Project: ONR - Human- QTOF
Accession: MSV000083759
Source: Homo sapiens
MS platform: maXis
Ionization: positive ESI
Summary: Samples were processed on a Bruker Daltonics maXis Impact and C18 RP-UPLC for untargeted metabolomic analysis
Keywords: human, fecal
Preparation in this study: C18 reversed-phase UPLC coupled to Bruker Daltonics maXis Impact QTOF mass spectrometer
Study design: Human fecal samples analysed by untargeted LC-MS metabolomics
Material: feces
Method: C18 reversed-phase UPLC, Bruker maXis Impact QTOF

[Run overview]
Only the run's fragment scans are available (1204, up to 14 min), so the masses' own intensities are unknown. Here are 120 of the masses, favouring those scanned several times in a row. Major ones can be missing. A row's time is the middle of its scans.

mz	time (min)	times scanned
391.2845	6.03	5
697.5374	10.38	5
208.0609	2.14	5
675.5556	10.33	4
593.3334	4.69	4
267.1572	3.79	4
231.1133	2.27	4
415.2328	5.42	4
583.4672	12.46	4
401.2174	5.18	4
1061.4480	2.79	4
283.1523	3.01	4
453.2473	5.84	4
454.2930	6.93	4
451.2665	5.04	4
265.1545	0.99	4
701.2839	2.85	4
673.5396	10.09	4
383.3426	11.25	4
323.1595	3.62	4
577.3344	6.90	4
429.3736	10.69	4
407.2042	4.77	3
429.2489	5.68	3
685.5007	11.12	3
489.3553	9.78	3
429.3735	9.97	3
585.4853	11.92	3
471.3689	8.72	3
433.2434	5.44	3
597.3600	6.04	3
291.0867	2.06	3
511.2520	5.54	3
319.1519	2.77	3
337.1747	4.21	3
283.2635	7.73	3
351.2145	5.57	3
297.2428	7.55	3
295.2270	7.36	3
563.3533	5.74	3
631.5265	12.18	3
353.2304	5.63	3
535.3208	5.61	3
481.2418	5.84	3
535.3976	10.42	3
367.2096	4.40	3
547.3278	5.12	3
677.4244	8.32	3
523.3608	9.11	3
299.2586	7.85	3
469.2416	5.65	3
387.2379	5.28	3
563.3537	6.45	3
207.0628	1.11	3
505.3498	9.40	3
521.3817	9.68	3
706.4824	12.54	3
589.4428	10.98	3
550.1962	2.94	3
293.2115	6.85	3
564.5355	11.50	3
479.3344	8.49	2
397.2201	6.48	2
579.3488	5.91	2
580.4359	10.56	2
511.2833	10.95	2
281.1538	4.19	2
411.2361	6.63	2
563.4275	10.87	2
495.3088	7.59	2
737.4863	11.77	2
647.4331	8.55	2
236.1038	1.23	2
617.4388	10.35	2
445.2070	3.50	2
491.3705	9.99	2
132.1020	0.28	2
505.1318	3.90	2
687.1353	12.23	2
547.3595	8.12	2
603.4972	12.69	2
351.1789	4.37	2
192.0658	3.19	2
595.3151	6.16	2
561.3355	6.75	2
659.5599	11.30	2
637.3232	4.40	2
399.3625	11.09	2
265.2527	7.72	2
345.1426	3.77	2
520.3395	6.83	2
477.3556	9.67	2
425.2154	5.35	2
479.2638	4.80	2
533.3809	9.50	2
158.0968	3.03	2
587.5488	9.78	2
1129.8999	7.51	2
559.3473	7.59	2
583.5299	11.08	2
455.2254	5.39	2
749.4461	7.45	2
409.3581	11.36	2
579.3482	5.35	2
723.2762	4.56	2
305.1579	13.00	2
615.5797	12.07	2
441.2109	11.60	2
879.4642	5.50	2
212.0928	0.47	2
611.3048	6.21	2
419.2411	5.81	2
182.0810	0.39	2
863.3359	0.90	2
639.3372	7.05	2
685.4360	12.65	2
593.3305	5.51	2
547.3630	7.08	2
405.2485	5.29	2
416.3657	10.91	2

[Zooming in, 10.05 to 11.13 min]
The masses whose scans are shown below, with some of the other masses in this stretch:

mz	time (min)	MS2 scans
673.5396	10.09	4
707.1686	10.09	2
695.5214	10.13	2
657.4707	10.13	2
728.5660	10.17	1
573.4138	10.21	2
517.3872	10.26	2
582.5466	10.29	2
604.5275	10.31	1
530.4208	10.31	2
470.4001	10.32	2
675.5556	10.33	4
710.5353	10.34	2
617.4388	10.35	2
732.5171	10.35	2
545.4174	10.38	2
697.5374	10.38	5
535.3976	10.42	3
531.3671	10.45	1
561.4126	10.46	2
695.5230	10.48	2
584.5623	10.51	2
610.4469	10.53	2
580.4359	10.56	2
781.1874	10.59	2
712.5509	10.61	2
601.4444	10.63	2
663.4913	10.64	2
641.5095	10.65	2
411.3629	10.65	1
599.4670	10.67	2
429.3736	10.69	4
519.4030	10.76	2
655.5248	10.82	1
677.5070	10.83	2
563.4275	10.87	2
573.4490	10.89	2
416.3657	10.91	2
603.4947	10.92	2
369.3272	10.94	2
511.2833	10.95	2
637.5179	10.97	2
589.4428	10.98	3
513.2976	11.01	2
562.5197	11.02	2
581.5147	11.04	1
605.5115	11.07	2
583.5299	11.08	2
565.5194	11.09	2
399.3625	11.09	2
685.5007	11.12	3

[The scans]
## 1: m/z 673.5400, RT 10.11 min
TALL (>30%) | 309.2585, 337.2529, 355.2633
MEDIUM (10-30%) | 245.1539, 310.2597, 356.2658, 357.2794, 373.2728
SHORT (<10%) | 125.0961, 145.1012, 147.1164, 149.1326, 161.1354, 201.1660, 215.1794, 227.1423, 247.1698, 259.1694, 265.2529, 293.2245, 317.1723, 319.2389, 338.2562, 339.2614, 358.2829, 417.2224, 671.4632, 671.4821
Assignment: Ion C42H73O6+, likely [M+H]+ of C42H72O6; structure open. (p = 0.94). Class: Steroids and steroid derivatives.
Peak formulas, by exact mass:
- 145.1012 = C11H13+
- 149.1326 = C11H17+
- 215.1794 = C16H23+
- 245.1539 = C16H21O2+
- 265.2529 = C18H33O+
- 309.2585 = C23H33+
- 337.2529 = C24H33O+
- 355.2633 = C24H35O2+
- 357.2794 = C24H37O2+
- 373.2728 = C24H37O3+
Possible structures for C42H72O6 [M+H]+ (probability):
- CCCCCCC(O)CCCCCCCCCCC(=O)OC1CCC2(C)C(CCC3C2CC(=O)C2(C)C(C(C)CCC(=O)O)CCC32)C1 (in silico) 0.09
- CCCCCCCCC=CCCCCCCCC(=O)OC1CCC2(C)C(C1)CC(O)C1C2CC(O)C2(C)C(C(C)CCC(=O)O)CCC12 0.07
- something else 0.84

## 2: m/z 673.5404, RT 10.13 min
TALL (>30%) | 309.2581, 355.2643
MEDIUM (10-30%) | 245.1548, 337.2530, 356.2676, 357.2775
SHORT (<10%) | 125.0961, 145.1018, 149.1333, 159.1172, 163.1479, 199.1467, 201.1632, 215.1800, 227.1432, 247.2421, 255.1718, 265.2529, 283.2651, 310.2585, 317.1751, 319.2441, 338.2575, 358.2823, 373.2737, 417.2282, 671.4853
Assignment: Ion C42H73O6+, likely [M+H]+ of C42H72O6; structure open. (p = 0.95). Class: Steroids and steroid derivatives.
Peak formulas, by exact mass:
- 145.1018 = C11H13+
- 149.1333 = C11H17+
- 163.1479 = C12H19+
- 215.1800 = C16H23+
- 227.1432 = C16H19O+
- 245.1548 = C16H21O2+
- 309.2581 = C23H33+
- 317.1751 = C19H25O4+
- 319.2441 = C24H31+
- 337.2530 = C24H33O+
- 355.2643 = C24H35O2+
- 373.2737 = C24H37O3+
Possible structures for C42H72O6 [M+H]+ (probability):
- CCCCCCC(O)CCCCCCCCCCC(=O)OC1CCC2(C)C(CCC3C2CC(=O)C2(C)C(C(C)CCC(=O)O)CCC32)C1 (in silico) 0.09
- CCCCCCCCC=CCCCCCCCC(=O)OC1CCC2(C)C(C1)CC(O)C1C2CC(O)C2(C)C(C(C)CCC(=O)O)CCC12 0.07
- something else 0.84

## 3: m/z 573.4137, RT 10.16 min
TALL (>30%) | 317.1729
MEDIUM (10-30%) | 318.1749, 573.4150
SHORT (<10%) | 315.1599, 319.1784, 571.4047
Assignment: Ion C33H58NaO6+, likely [M+Na]+ of C33H58O6; structure open. (p = 0.90).
Peak formulas, by exact mass:
- 317.1729 = C17H26NaO4+
- 573.4150 = C33H58NaO6+ precursor

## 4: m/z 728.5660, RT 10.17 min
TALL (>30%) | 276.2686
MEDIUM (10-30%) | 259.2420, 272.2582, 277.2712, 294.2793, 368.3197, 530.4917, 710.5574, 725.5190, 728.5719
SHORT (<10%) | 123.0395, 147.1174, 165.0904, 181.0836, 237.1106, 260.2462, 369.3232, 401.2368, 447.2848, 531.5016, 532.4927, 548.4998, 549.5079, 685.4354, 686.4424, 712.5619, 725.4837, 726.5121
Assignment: [M+H]+ of HexCer 35:2;O3, C41H77NO9. (p = 0.90).
Peak formulas, by exact mass:
- 147.1174 = C11H15+
- 165.0904 = C10H13O2+
- 259.2420 = C19H31+
- 272.2582 = C16H34NO2+
- 276.2686 = C19H34N+
- 294.2793 = C19H36NO+
- 532.4927 = C31H66NO5+ (loss of C10H12O4)
- 710.5574 = C41H76NO8+ (loss of H2O)
- 728.5719 = C41H78NO9+ precursor

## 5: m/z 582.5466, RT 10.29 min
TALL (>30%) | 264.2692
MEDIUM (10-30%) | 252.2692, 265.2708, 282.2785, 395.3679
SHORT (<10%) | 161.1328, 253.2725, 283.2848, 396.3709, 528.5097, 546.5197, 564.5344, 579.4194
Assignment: A weak lead: Cer 36:1;O3, C36H71NO4, [M+H]+. (p = 0.53).
Peak formulas, by exact mass:
- 252.2692 = C17H34N+
- 264.2692 = C18H34N+
- 282.2785 = C18H36NO+
- 564.5344 = C36H70NO3+ (loss of H2O)

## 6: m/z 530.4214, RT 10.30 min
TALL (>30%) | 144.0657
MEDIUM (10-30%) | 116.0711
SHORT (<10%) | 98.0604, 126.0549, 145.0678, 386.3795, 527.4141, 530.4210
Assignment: Formula only (level 4): ion C33H56NO4+; adduct uncertain.
Peak formulas, by exact mass:
- 98.0604 = C5H8NO+
- 116.0711 = C5H10NO2+
- 144.0657 = C6H10NO3+
- 530.4210 = C33H56NO4+ precursor

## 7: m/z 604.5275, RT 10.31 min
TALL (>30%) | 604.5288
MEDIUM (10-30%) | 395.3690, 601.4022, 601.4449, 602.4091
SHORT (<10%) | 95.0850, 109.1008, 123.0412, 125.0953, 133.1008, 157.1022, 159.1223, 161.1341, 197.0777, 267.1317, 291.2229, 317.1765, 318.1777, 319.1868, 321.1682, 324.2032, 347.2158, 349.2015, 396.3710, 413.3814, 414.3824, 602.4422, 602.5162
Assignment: Elutes with scan 5, and the two masses fit one molecule, C36H71NO4, as [M+H]+ there and [M+Na]+ here. So this ion is probably C36H71NNaO4+.

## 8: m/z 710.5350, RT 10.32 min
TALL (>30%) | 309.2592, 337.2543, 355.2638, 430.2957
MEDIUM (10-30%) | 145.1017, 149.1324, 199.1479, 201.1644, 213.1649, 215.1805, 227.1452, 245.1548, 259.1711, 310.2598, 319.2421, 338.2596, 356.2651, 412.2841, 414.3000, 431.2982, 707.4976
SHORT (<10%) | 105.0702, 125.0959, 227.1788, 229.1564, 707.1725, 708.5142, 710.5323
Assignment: Ion C44H72NO6+, likely [M+H]+ of C44H71NO6; structure open. (p = 0.96). Class: Steroids and steroid derivatives.
Peak formulas, by exact mass:
- 105.0702 = C8H9+
- 125.0959 = C8H13O+
- 145.1017 = C11H13+
- 149.1324 = C11H17+
- 199.1479 = C15H19+
- 201.1644 = C15H21+
- 213.1649 = C16H21+
- 215.1805 = C16H23+
- 227.1788 = C17H23+
- 245.1548 = C16H21O2+
- 309.2592 = C23H33+
- 319.2421 = C24H31+
- 337.2543 = C24H33O+
- 355.2638 = C24H35O2+
- 412.2841 = C26H38NO3+
- 414.3000 = C26H40NO3+
- 430.2957 = C26H40NO4+
- 710.5323 = C44H72NO6+ precursor
Possible structures for C44H71NO6 [M+H]+ (probability):
- CCCCCC=CCC=CCCCCCCCC(=O)OC1CCC2(C)C(CCC3C2CC(=O)C2(C)C(C(C)CCC(=O)NCC(=O)O)CCC32)C1 (in silico) 0.21
- something else 0.79

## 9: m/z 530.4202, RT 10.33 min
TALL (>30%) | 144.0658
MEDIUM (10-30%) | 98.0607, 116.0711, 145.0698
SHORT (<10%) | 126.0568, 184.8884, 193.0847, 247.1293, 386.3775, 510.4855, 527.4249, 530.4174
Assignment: Ranked ion formulas (unconfirmed): C33H56NO4+, score 0.61. Assuming C33H56NO4+: peaks explained: 386.3775 C27H48N+, 144.0658 C6H10NO3+, 116.0711 C5H10NO2+, 98.0607 C5H8NO+.

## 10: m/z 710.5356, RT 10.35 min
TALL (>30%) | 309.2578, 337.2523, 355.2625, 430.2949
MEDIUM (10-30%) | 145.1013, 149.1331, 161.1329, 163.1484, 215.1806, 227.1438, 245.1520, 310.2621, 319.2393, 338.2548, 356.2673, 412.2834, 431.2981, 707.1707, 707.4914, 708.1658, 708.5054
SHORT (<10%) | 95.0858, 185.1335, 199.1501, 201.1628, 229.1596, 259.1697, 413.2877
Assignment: Ion C44H72NO6+, likely [M+H]+ of C44H71NO6; structure open. (p = 0.95). Class: Steroids and steroid derivatives.
Peak formulas, by exact mass:
- 95.0858 = C7H11+
- 145.1013 = C11H13+
- 149.1331 = C11H17+
- 161.1329 = C12H17+
- 163.1484 = C12H19+
- 185.1335 = C14H17+
- 215.1806 = C16H23+
- 227.1438 = C16H19O+
- 229.1596 = C16H21O+
- 259.1697 = C17H23O2+
- 309.2578 = C23H33+
- 337.2523 = C24H33O+
- 355.2625 = C24H35O2+
- 412.2834 = C23H40O6+•
- 430.2949 = C26H40NO4+
Possible structures for C44H71NO6 [M+H]+ (probability):
- CCCCCC=CCC=CCCCCCCCC(=O)OC1CCC2(C)C(CCC3C2CC(=O)C2(C)C(C(C)CCC(=O)NCC(=O)O)CCC32)C1 (in silico) 0.21
- something else 0.79

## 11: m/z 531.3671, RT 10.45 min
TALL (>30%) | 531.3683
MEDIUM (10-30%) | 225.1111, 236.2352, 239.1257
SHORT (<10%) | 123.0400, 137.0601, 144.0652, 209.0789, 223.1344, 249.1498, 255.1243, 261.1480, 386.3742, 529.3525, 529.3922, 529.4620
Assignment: Tentative composition C30H52NaO6+. (p = 0.54).
Peak formulas, by exact mass:
- 137.0601 = C8H9O2+
- 209.0789 = C9H14NaO4+
- 225.1111 = C10H18NaO4+
- 239.1257 = C11H20NaO4+
- 249.1498 = C15H21O3+
- 255.1243 = C13H19O5+
- 261.1480 = C16H21O3+
- 531.3683 = C30H52NaO6+ precursor

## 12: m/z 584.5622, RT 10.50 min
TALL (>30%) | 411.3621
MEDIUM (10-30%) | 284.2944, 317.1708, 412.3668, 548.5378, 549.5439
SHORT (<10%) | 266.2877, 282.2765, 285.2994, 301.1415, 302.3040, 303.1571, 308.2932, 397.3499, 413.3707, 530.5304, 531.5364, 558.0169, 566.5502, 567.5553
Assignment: Tentative composition C36H74NO4+. Much of the strong signal is not assigned to this ion.

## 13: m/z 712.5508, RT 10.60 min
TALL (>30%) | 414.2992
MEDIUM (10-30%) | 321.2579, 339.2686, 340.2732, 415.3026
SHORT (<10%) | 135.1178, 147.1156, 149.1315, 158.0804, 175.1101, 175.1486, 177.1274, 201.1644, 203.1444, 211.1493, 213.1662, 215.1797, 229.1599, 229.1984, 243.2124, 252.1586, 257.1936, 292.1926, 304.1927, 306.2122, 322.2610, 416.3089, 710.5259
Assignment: Ion formula C44H74NO6+; adduct and structure open. (p = 0.96). Class: Steroids and steroid derivatives.
Peak formulas, by exact mass:
- 135.1178 = C10H15+
- 175.1486 = C13H19+
- 177.1274 = C12H17O+
- 201.1644 = C15H21+
- 203.1444 = C14H19O+
- 211.1493 = C16H19+
- 215.1797 = C16H23+
- 229.1599 = C16H21O+
- 304.1927 = C18H26NO3+
- 321.2579 = C24H33+
- 339.2686 = C24H35O+

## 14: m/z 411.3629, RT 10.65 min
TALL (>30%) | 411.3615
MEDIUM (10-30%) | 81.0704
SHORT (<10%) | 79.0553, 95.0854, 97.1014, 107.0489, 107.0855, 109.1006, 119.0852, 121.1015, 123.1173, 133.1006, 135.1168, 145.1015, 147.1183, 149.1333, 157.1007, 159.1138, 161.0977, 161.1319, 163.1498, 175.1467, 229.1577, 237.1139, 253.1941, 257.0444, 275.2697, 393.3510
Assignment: Ion formula C29H47O+; adduct and structure open. (p = 0.97).
Peak formulas, by exact mass:
- 79.0553 = C6H7+
- 81.0704 = C6H9+
- 95.0854 = C7H11+
- 97.1014 = C7H13+
- 107.0489 = C7H7O+
- 107.0855 = C8H11+
- 109.1006 = C8H13+
- 119.0852 = C9H11+
- 121.1015 = C9H13+
- 123.1173 = C9H15+
- 133.1006 = C10H13+
- 135.1168 = C10H15+
- 145.1015 = C11H13+
- 149.1333 = C11H17+
- 157.1007 = C12H13+
- 161.1319 = C12H17+
- 393.3510 = C29H45+ (loss of H2O)
- 411.3615 = C29H47O+ precursor
Possible structures for C29H46O [M+H]+ (probability):
- C=C(CCC(C)C1CC1C)C1CCC2C3CC=C4CC(O)CCC4(C)C3CCC12C 0.10
- CC(=CCC(C)C1CC1C)C1CCC2C3CC=C4CC(O)CCC4(C)C3CCC12C 0.09
- Stigmasta-7,22E,25-trien-3beta-ol, C=C(C)C(C=CC(C)C1CCC2C3=CCC4CC(O)CCC4(C)C3CCC21C)CC 0.08
- C=C(C(C)C)C1CC1C(C)C1CCC2C3CC=C4CC(O)CCC4(C)C3CCC12C 0.07
- Calysterol, CC(C)C1=C(CC(C)C2CCC3C4CC=C5CC(O)CCC5(C)C4CCC23C)C1C 0.03
- something else 0.63

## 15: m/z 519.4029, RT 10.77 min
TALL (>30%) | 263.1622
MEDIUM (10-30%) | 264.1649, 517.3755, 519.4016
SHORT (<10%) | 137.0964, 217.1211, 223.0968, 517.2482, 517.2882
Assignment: Ion C30H56NaO5+, likely [M+Na]+ of C30H56O5; structure open. (p = 0.96). Class: Fatty Acyls.
Peak formulas, by exact mass:
- 137.0964 = C9H13O+
- 217.1211 = C12H18NaO2+
- 263.1622 = C14H24NaO3+
- 519.4016 = C30H56NaO5+ precursor

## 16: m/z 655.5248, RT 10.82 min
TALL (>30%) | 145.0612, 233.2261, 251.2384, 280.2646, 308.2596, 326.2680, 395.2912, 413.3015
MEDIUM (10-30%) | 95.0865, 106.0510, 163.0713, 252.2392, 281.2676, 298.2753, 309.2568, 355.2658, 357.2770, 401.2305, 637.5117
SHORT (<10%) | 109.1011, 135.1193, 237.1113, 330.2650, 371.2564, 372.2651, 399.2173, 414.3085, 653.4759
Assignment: Ion C37H71N2O7+, likely [M+H]+ of C37H70N2O7; structure open. (p = 0.97). Class: Carboxylic acids and derivatives.
Peak formulas, by exact mass:
- 95.0865 = C7H11+
- 106.0510 = C3H8NO3+
- 109.1011 = C8H13+
- 145.0612 = C5H9N2O3+
- 163.0713 = C5H11N2O4+
- 233.2261 = C17H29+
- 251.2384 = C17H31O+
- 280.2646 = C18H34NO+
- 298.2753 = C18H36NO2+
- 308.2596 = C19H34NO2+
- 330.2650 = C18H36NO4+
- 357.2770 = C19H37N2O4+
- 371.2564 = C19H35N2O5+
- 395.2912 = C22H39N2O4+
- 401.2305 = C19H33N2O7+
- 413.3015 = C22H41N2O5+
Possible structures for C37H70N2O7 [M+H]+ (probability):
- CC(C)CCCCCCCCCCCC(=O)OC(CCCCCCCCCCCC(C)C)CC(=O)NCC(=O)NC(CO)C(=O)O 0.49
- NAGlySer 15:0/17:0, CCCCCCCCCCCCCCC(=O)OC(CCCCCCCC)CCCCCCCC(=O)NCC(=O)NC(CO)C(=O)O 0.05
- something else 0.46

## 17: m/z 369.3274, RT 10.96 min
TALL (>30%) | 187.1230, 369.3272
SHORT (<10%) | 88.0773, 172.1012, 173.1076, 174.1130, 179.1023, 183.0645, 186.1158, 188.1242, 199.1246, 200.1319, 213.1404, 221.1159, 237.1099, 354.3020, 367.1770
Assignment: By mass alone: 173.1076 C11H13N2+. Ranked ion formulas (unconfirmed): C25H41N2+, score 0.25.

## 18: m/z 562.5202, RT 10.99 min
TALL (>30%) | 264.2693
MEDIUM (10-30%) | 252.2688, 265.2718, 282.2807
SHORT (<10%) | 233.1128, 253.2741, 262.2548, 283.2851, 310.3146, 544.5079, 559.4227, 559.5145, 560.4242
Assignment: Fragments are those of a ceramide. Mass fits Cer 18:1;O2/18:2, C36H67NO3, as [M+H]+.
Peak formulas, by exact mass:
- 252.2688 = C17H34N+
- 264.2693 = C18H34N+
- 282.2807 = C18H36NO+
- 544.5079 = C36H66NO2+ (loss of H2O)

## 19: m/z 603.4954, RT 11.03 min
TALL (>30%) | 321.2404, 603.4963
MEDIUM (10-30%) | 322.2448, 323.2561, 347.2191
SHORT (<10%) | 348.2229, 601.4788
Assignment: Ion C36H68NaO5+, likely [M+Na]+ of C36H68O5; structure open. (p = 0.83).
Peak formulas, by exact mass:
- 321.2404 = C18H34NaO3+
- 323.2561 = C18H36NaO3+
- 347.2191 = C19H32NaO4+
- 603.4963 = C36H68NaO5+ precursor
Possible structures for C36H68O5 [M+Na]+ (probability):
- 12-[(Z,12R)-12-hydroxyoctadec-9-enoyl]oxyoctadecanoic acid, CCCCCCC(O)CC=CCCCCCCCC(=O)OC(CCCCCC)CCCCCCCCCCC(=O)O 0.25
- [(Z,12R)-12-hydroxyoctadec-9-enoyl] 12-hydroxyoctadecanoate, CCCCCCC(O)CC=CCCCCCCCC(=O)OC(=O)CCCCCCCCCCC(O)CCCCCC 0.07
- something else 0.68

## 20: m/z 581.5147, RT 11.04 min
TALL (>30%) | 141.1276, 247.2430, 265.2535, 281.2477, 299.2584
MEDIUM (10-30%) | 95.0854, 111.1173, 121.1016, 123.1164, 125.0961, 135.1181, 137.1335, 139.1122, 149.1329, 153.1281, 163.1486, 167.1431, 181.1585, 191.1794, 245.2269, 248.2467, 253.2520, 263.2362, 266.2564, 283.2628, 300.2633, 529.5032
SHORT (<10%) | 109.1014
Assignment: Ion C36H69O5+, likely [M+H]+ of C36H68O5; structure open. Another ion of the same compound would help confirm this. (p = 0.80).
Peak formulas, by exact mass:
- 95.0854 = C7H11+
- 109.1014 = C8H13+
- 111.1173 = C8H15+
- 121.1016 = C9H13+
- 123.1164 = C9H15+
- 125.0961 = C8H13O+
- 135.1181 = C10H15+
- 137.1335 = C10H17+
- 139.1122 = C9H15O+
- 141.1276 = C9H17O+
- 149.1329 = C11H17+
- 153.1281 = C10H17O+
- 163.1486 = C12H19+
- 167.1431 = C11H19O+
- 181.1585 = C12H21O+
- 191.1794 = C14H23+
- 245.2269 = C18H29+
- 247.2430 = C18H31+
- 253.2520 = C17H33O+
- 263.2362 = C18H31O+
- 265.2535 = C18H33O+
- 281.2477 = C18H33O2+
- 283.2628 = C18H35O2+
- 299.2584 = C18H35O3+

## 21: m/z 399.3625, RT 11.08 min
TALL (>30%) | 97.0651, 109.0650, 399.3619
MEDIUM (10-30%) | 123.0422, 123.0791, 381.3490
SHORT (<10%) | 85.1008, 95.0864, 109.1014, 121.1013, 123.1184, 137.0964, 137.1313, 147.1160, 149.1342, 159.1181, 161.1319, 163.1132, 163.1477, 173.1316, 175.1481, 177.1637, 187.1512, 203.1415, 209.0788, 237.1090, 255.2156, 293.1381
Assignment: Tentative composition C28H47O+. This spectrum alone may not be enough to confirm it. (p = 0.64).
Peak formulas, by exact mass:
- 85.1008 = C6H13+
- 95.0864 = C7H11+
- 97.0651 = C6H9O+
- 109.0650 = C7H9O+
- 109.1014 = C8H13+
- 121.1013 = C9H13+
- 137.0964 = C9H13O+
- 159.1181 = C12H15+
- 161.1319 = C12H17+
- 163.1477 = C12H19+
- 175.1481 = C13H19+
- 177.1637 = C13H21+
- 399.3619 = C28H47O+ precursor
Possible structures for C28H46O [M+H]+ (probability):
- campest-4-en-3-one, CC(C)C(C)CCC(C)C1CCC2C3CCC4=CC(=O)CCC4(C)C3CCC12C 0.26
- CCC(C)CCCC(C)C1CCC2C3CCC4=CC(=O)CCC4(C)C3CCC12C 0.05
- something else 0.69

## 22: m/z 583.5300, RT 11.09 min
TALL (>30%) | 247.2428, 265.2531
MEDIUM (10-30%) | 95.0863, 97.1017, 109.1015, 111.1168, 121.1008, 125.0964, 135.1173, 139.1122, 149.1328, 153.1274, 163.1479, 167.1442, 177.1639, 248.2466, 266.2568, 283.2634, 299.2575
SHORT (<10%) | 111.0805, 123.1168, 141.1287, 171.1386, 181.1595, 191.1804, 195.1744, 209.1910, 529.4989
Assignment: Ion C36H71O5+, likely [M+H]+ of C36H70O5; structure open. (p = 0.93). Class: Fatty Acyls.
Peak formulas, by exact mass:
- 95.0863 = C7H11+
- 97.1017 = C7H13+
- 109.1015 = C8H13+
- 111.0805 = C7H11O+
- 111.1168 = C8H15+
- 121.1008 = C9H13+
- 123.1168 = C9H15+
- 125.0964 = C8H13O+
- 135.1173 = C10H15+
- 139.1122 = C9H15O+
- 149.1328 = C11H17+
- 153.1274 = C10H17O+
- 163.1479 = C12H19+
- 167.1442 = C11H19O+
- 171.1386 = C10H19O2+
- 177.1639 = C13H21+
- 181.1595 = C12H21O+
- 191.1804 = C14H23+
- 195.1744 = C13H23O+
- 209.1910 = C14H25O+
- 247.2428 = C18H31+
- 265.2531 = C18H33O+
- 283.2634 = C18H35O2+
- 299.2575 = C18H35O3+
- 529.4989 = C36H65O2+ (loss of 3 H2O)
Possible structures for C36H70O5 [M+H]+ (probability):
- 12-(12-hydroxyoctadecanoyloxy)octadecanoic acid, CCCCCCC(O)CCCCCCCCCCC(=O)OC(CCCCCC)CCCCCCCCCCC(=O)O 0.13
- 12-(7-hydroxyoctadecanoyloxy)octadecanoic acid, CCCCCCCCCCCC(O)CCCCCC(=O)OC(CCCCCC)CCCCCCCCCCC(=O)O 0.06
- something else 0.81

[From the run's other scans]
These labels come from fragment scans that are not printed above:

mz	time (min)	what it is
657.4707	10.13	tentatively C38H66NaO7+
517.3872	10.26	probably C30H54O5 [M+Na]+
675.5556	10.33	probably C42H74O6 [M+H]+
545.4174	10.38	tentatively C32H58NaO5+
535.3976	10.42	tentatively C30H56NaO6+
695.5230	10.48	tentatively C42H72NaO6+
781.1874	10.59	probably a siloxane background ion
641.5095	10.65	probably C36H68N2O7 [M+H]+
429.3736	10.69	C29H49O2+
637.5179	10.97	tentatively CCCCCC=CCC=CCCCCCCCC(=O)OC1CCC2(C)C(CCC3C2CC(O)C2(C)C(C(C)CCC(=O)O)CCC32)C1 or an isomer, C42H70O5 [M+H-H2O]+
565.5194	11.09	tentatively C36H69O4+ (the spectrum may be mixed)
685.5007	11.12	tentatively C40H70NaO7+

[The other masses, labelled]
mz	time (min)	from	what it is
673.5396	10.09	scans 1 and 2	probably C42H72O6 [M+H]+
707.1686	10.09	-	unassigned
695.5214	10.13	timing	probably [M+Na]+ of the molecule that gives 673.5396 (C42H72O6)
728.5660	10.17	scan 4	HexCer 35:2;O3, C41H77NO9 [M+H]+
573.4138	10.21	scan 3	probably C33H58O6 [M+Na]+
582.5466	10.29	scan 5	tentatively Cer 36:1;O3, C36H71NO4 [M+H]+
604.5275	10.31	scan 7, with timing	probably [M+Na]+ of the molecule that gives 582.5466 (tentatively Cer 36:1;O3)
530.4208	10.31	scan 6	C33H56NO4+
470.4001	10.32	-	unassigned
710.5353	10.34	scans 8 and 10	probably C44H71NO6 [M+H]+
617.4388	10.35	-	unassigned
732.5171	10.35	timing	probably [M+Na]+ of the molecule that gives 710.5353 (C44H71NO6)
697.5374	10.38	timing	probably [M+Na]+ of the molecule that gives 675.5556 (C42H74O6)
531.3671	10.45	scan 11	tentatively C30H52NaO6+
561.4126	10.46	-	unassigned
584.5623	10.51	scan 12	tentatively C36H74NO4+ (the spectrum may be mixed)
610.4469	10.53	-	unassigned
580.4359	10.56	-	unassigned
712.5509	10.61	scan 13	C44H74NO6+
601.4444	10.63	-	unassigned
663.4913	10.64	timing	probably [M+Na]+ of the molecule that gives 641.5095 (C36H68N2O7)
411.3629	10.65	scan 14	C29H47O+
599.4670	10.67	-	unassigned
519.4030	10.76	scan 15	probably C30H56O5 [M+Na]+
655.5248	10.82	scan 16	probably C37H70N2O7 [M+H]+
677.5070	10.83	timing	probably [M+Na]+ of the molecule that gives 655.5248 (C37H70N2O7)
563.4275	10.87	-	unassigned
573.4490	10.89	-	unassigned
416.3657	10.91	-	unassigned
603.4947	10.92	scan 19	probably C36H68O5 [M+Na]+
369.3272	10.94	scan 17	unassigned
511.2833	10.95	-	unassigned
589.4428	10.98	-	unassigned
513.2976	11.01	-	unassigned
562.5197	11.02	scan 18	Cer 18:1;O2/18:2, C36H67NO3 [M+H]+
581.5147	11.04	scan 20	probably C36H68O5 [M+H]+
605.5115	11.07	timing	probably [M+Na]+ of the molecule that gives 583.5299 (C36H70O5)
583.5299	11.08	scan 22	probably C36H70O5 [M+H]+
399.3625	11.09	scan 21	tentatively C28H47O+

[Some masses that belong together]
- At 10.09 min, 2 masses probably come from one molecule, C42H72O6: 673.5396 [M+H]+ and 695.5214 [M+Na]+.
- At 10.29 min, 2 masses probably come from one molecule, tentatively Cer 36:1;O3 (C36H71NO4): 582.5466 [M+H]+ and 604.5275 [M+Na]+.
- At 10.33 min, 2 masses probably come from one molecule, C42H74O6: 675.5556 [M+H]+ and 697.5374 [M+Na]+.
- At 10.34 min, 2 masses probably come from one molecule, C44H71NO6: 710.5353 [M+H]+ and 732.5171 [M+Na]+.
- At 10.65 min, 2 masses probably come from one molecule, C36H68N2O7: 641.5095 [M+H]+ and 663.4913 [M+Na]+.
- At 10.82 min, 2 masses probably come from one molecule, C37H70N2O7: 655.5248 [M+H]+ and 677.5070 [M+Na]+.
- At 11.08 min, 2 masses probably come from one molecule, C36H70O5: 583.5299 [M+H]+ and 605.5115 [M+Na]+.